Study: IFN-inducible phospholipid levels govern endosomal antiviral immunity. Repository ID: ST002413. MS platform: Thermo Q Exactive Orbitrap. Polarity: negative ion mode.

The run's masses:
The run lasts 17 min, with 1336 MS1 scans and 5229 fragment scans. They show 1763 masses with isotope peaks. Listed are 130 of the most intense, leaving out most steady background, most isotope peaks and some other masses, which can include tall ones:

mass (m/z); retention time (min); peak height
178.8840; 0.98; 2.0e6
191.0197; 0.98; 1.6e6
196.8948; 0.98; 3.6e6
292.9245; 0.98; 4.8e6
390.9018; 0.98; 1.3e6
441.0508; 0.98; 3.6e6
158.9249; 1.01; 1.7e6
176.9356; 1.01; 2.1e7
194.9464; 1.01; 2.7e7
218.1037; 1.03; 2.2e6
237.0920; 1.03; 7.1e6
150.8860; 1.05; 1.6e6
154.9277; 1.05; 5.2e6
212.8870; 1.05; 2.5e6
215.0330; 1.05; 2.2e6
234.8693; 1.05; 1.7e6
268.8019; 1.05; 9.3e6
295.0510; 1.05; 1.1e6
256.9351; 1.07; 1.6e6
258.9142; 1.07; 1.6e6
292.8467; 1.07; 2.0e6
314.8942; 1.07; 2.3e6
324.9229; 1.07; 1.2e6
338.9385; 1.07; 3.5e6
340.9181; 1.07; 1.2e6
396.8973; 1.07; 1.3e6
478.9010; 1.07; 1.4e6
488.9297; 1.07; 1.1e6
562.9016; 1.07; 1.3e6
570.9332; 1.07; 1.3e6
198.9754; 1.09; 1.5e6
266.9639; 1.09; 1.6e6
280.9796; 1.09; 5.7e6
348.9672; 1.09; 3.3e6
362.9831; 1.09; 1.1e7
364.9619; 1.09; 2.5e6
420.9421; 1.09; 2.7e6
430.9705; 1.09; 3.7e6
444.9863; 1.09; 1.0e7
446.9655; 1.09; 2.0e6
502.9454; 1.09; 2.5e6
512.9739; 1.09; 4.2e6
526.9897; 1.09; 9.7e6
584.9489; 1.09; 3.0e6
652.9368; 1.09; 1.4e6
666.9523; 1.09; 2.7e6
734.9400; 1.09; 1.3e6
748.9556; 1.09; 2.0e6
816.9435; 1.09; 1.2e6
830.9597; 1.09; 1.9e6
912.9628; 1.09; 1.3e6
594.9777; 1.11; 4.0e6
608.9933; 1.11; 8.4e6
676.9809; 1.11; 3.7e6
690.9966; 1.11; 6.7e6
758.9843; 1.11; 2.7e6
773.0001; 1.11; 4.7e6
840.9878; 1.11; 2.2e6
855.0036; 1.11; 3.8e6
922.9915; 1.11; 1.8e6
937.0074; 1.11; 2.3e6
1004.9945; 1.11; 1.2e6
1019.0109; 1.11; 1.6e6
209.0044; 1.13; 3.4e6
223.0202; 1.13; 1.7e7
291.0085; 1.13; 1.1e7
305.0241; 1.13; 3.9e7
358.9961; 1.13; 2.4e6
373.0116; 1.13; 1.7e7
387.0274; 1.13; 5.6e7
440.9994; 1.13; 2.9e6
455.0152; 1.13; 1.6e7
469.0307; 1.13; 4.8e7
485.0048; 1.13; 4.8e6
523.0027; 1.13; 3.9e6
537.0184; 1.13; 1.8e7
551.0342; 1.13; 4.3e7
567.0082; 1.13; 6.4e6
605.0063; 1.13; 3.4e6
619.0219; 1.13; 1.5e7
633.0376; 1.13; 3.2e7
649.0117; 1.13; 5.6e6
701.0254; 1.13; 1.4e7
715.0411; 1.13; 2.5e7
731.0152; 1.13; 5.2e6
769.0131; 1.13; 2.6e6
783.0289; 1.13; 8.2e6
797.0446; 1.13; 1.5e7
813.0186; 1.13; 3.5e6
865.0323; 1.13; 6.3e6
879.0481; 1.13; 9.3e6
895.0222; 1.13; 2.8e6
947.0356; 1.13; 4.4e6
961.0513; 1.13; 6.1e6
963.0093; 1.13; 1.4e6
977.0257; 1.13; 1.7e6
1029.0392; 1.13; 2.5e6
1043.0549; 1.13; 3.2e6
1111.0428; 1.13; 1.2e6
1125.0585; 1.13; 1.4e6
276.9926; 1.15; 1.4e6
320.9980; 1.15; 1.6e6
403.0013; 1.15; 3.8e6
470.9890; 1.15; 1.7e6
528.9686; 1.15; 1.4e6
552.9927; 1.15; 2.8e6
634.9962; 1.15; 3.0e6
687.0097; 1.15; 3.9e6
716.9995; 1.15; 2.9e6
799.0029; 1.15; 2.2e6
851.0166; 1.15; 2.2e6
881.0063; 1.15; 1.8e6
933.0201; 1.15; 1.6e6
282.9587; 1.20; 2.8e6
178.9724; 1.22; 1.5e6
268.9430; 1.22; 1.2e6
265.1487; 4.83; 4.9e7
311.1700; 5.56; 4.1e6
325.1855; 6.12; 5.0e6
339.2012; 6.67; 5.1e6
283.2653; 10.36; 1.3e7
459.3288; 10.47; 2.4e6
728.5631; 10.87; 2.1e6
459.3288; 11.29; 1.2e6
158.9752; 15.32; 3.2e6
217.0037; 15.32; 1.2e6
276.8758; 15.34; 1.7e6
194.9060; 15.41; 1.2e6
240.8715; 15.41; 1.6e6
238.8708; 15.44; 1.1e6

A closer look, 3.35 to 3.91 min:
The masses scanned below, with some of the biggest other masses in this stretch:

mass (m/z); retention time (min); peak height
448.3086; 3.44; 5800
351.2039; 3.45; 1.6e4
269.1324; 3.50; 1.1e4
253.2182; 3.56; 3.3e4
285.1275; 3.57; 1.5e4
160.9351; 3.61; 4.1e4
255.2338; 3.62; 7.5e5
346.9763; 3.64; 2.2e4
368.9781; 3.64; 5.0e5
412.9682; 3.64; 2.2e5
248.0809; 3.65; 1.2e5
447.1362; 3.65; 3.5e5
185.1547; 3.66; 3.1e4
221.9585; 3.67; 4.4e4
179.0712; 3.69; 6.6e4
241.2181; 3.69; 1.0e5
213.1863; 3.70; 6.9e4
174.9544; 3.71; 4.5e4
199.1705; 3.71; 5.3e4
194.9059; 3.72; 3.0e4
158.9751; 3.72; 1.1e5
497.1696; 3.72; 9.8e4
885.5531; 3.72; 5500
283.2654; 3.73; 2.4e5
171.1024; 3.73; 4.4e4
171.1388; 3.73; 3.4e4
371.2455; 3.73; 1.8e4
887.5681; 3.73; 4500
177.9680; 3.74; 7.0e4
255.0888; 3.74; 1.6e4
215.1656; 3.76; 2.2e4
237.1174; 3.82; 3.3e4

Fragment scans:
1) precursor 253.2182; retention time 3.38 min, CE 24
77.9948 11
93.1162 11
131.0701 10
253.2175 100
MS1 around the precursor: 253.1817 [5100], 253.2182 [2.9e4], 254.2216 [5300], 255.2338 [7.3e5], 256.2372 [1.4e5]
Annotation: Best ion formula, uncertain: C16H29O2-. This scan alone may not settle the call.

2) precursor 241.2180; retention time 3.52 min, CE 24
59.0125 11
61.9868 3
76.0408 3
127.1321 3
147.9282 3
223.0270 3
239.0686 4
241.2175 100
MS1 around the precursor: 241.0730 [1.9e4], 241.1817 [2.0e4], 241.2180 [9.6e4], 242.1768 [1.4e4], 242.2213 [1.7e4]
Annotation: Best ion formula, uncertain: C15H29O2-. This scan alone may not settle the call.

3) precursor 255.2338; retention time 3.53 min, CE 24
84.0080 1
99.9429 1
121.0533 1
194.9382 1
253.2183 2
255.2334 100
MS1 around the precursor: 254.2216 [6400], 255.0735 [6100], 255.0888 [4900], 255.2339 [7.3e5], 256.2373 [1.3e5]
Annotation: Best ion formula, uncertain: C16H31O2-.

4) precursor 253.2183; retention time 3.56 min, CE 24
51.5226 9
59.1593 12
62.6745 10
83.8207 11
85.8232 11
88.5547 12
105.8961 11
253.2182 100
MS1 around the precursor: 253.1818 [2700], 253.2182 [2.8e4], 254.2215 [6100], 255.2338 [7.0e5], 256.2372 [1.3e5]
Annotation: Best ion formula, uncertain: C16H29O2-. This scan alone may not settle the call.

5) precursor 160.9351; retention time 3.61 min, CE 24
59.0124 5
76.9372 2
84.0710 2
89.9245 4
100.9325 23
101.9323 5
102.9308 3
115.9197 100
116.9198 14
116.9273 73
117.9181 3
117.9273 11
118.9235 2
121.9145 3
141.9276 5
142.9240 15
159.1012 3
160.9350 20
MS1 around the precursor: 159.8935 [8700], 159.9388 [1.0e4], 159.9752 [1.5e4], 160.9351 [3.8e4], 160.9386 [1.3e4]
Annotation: Likely inorganic or metal-containing ion. Estimated probability 0.80.

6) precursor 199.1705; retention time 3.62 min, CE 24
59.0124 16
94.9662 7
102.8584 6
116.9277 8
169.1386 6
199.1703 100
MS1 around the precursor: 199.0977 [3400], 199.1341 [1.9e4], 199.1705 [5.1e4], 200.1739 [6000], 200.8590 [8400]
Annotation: Best ion formula, uncertain: C12H23O2-.

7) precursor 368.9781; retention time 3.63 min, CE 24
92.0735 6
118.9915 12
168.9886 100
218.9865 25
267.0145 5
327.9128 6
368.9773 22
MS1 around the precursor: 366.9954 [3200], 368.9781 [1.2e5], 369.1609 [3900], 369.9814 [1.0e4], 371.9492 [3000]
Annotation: Candidate ion formulas, none certain: C14H10ClN2O4S2-, score 0.11.

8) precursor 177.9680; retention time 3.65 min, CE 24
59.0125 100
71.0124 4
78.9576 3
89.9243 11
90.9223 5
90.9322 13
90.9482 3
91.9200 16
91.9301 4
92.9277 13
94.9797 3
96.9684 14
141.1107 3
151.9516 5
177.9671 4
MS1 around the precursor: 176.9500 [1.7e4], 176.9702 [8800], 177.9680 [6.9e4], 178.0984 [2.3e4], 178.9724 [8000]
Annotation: Likely inorganic or metal-containing ion. Estimated probability 0.80.

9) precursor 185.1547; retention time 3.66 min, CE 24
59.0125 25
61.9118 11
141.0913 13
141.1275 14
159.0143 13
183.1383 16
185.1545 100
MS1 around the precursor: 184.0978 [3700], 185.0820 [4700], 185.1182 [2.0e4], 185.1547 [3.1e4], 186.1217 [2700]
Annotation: Best ion formula, uncertain: C11H21O2-. This scan alone may not settle the call. Estimated probability 0.88.
Peaks:
- 59.0125: C2H3O2-
- 141.0913: C8H13O2- loss of C3H8
- 141.1275: C9H17O- loss of C2H4O
- 185.1545: C11H21O2- precursor

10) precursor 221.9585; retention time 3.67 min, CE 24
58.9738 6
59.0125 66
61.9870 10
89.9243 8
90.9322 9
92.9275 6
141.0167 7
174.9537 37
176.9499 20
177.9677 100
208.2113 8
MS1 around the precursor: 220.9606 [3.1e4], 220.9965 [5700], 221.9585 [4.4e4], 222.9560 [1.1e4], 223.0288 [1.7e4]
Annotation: Likely inorganic or metal-containing ion. Estimated probability 0.80.

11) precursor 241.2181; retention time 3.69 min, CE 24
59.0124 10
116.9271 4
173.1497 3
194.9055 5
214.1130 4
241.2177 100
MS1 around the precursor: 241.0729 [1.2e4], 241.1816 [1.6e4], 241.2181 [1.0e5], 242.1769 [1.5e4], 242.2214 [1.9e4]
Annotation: Best ion formula, uncertain: C15H29O2-. This scan alone may not settle the call.

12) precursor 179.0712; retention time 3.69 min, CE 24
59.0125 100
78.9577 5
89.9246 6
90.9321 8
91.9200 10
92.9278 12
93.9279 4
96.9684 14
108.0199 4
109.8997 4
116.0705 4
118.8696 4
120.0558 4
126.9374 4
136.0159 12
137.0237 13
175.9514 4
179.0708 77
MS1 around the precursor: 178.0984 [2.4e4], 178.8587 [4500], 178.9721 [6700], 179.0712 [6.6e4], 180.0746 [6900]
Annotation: Neutral losses: C3H6 to 137.0237. Candidate ion formulas, none certain: C10H11O3-, score 0.91. Top candidate: [M-H]- of C10H12O3. Assuming C10H11O3-: fragment formulas: 137.0237 C7H5O3-, 59.0125 C2H3O2-.

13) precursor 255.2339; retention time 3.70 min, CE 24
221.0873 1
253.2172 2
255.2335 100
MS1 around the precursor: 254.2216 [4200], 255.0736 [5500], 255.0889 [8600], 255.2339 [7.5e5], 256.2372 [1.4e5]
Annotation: Ion formula C16H31O2-; adduct and structure open. This scan alone may not settle the call.

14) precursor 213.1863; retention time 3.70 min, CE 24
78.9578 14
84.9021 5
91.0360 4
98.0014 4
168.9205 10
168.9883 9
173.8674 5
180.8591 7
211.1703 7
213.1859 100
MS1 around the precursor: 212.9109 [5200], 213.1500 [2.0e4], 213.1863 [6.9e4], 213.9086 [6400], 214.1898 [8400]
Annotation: Best ion formula, uncertain: C13H25O2-.

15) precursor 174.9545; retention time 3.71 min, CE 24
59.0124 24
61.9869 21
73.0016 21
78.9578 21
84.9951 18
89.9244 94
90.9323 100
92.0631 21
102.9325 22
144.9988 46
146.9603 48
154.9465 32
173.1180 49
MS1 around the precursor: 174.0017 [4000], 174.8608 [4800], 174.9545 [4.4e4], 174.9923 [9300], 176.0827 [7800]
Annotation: Likely inorganic or metal-containing ion. Estimated probability 0.80.

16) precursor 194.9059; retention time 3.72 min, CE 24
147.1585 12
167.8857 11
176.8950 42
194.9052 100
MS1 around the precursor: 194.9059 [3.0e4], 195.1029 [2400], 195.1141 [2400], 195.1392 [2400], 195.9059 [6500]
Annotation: Likely inorganic or metal-containing ion. This scan alone may not settle the call. Estimated probability 0.78.

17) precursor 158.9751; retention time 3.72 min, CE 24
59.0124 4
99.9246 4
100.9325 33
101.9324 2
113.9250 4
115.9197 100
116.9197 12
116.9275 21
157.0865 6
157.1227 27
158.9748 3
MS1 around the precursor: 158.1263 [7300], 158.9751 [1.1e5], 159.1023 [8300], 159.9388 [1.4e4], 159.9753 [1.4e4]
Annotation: Likely inorganic or metal-containing ion. Estimated probability 0.80.

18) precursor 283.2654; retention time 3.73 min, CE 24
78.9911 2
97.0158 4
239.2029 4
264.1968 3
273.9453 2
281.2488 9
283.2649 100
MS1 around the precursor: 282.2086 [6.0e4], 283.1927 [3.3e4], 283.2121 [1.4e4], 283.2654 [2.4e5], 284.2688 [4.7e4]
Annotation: C18H35O2-; most likely C18H36O2 as [M-H]-. No structure assigned.

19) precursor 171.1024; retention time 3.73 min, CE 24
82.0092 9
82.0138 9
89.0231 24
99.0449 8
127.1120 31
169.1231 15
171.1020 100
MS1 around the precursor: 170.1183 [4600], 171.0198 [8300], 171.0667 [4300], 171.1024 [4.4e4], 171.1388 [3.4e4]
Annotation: Best ion formula, uncertain: C9H15O3-. This scan alone may not settle the call. Estimated probability 0.89. The spectrum may be mixed.
Peaks:
- 89.0231: C3H5O3- loss of C6H10
- 99.0449: C5H7O2- loss of C4H8O
- 127.1120: C8H15O- loss of CO2
- 171.1020: C9H15O3- precursor

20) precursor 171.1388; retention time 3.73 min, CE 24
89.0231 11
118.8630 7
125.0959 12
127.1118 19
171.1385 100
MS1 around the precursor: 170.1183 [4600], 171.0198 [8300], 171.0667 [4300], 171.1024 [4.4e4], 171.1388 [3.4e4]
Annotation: Ion formula C10H19O2-; adduct and structure open. This scan alone may not settle the call. The spectrum may be mixed.

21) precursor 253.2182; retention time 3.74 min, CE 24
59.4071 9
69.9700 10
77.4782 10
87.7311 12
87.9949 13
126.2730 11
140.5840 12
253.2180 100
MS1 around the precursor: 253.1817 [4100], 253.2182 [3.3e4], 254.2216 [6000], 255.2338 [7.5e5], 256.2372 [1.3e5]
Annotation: Best ion formula, uncertain: C16H29O2-. This scan alone may not settle the call.

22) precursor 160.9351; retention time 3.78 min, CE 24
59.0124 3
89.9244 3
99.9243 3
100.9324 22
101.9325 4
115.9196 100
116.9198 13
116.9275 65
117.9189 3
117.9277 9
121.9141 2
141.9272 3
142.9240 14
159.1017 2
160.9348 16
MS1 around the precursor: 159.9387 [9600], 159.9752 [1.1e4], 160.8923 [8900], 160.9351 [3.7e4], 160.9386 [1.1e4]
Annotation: Likely inorganic or metal-containing ion. Estimated probability 0.80.

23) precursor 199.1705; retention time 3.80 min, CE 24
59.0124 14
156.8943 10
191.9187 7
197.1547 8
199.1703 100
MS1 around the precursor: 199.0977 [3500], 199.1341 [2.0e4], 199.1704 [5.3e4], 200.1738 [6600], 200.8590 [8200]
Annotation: Best ion formula, uncertain: C12H23O2-.

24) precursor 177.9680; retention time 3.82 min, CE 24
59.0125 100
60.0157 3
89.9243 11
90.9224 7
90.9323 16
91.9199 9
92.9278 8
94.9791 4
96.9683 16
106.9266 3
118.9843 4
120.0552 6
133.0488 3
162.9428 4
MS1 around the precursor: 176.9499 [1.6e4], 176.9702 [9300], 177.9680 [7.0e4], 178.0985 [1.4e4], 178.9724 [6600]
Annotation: Likely inorganic or metal-containing ion. Estimated probability 0.80.

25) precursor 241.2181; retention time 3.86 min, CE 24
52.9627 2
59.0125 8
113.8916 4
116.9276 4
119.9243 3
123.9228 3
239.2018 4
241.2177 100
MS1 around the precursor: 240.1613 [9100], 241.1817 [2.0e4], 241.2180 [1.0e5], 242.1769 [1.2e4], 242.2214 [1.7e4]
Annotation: Best ion formula, uncertain: C15H29O2-. This scan alone may not settle the call.

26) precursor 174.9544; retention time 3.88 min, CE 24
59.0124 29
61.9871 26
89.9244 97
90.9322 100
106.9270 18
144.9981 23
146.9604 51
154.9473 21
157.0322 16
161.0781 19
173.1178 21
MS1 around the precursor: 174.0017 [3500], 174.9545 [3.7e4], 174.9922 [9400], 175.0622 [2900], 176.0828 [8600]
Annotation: Likely inorganic or metal-containing ion. Estimated probability 0.80.

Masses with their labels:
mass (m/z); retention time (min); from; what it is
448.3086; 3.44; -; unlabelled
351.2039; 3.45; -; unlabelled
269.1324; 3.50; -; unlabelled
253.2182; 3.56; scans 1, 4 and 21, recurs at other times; tentatively C16H29O2- (perhaps background, or a peak's tail)
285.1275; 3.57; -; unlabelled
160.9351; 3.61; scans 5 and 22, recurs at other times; probably an inorganic or metal-containing ion (perhaps background, or a peak's tail)
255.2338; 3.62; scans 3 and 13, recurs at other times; tentatively C16H31O2- (perhaps background, or a peak's tail)
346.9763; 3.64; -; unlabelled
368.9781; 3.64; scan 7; unlabelled
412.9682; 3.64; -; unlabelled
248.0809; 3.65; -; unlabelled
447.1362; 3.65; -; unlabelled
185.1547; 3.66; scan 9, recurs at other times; tentatively C11H21O2- (perhaps background, or a peak's tail)
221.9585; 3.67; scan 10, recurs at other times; probably an inorganic or metal-containing ion (perhaps background, or a peak's tail)
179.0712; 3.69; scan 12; unlabelled
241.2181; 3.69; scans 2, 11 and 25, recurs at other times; tentatively C15H29O2- (perhaps background, or a peak's tail)
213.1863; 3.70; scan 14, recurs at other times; tentatively C13H25O2- (perhaps background, or a peak's tail)
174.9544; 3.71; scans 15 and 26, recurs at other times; probably an inorganic or metal-containing ion (perhaps background, or a peak's tail)
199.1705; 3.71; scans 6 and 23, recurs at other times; tentatively C12H23O2- (perhaps background, or a peak's tail)
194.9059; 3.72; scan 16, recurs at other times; probably an inorganic or metal-containing ion (perhaps background, or a peak's tail)
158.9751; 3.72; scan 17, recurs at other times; probably an inorganic or metal-containing ion (perhaps background, or a peak's tail)
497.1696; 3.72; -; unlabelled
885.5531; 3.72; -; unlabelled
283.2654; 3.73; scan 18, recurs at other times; probably C18H36O2 [M-H]- (perhaps background, or a peak's tail)
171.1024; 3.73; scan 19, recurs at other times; tentatively C9H15O3- (the spectrum may be mixed) (perhaps background, or a peak's tail)
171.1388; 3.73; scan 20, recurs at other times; probably C10H19O2- (the spectrum may be mixed) (perhaps background, or a peak's tail)
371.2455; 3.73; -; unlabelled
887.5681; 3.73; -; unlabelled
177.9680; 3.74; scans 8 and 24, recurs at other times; probably an inorganic or metal-containing ion (perhaps background, or a peak's tail)
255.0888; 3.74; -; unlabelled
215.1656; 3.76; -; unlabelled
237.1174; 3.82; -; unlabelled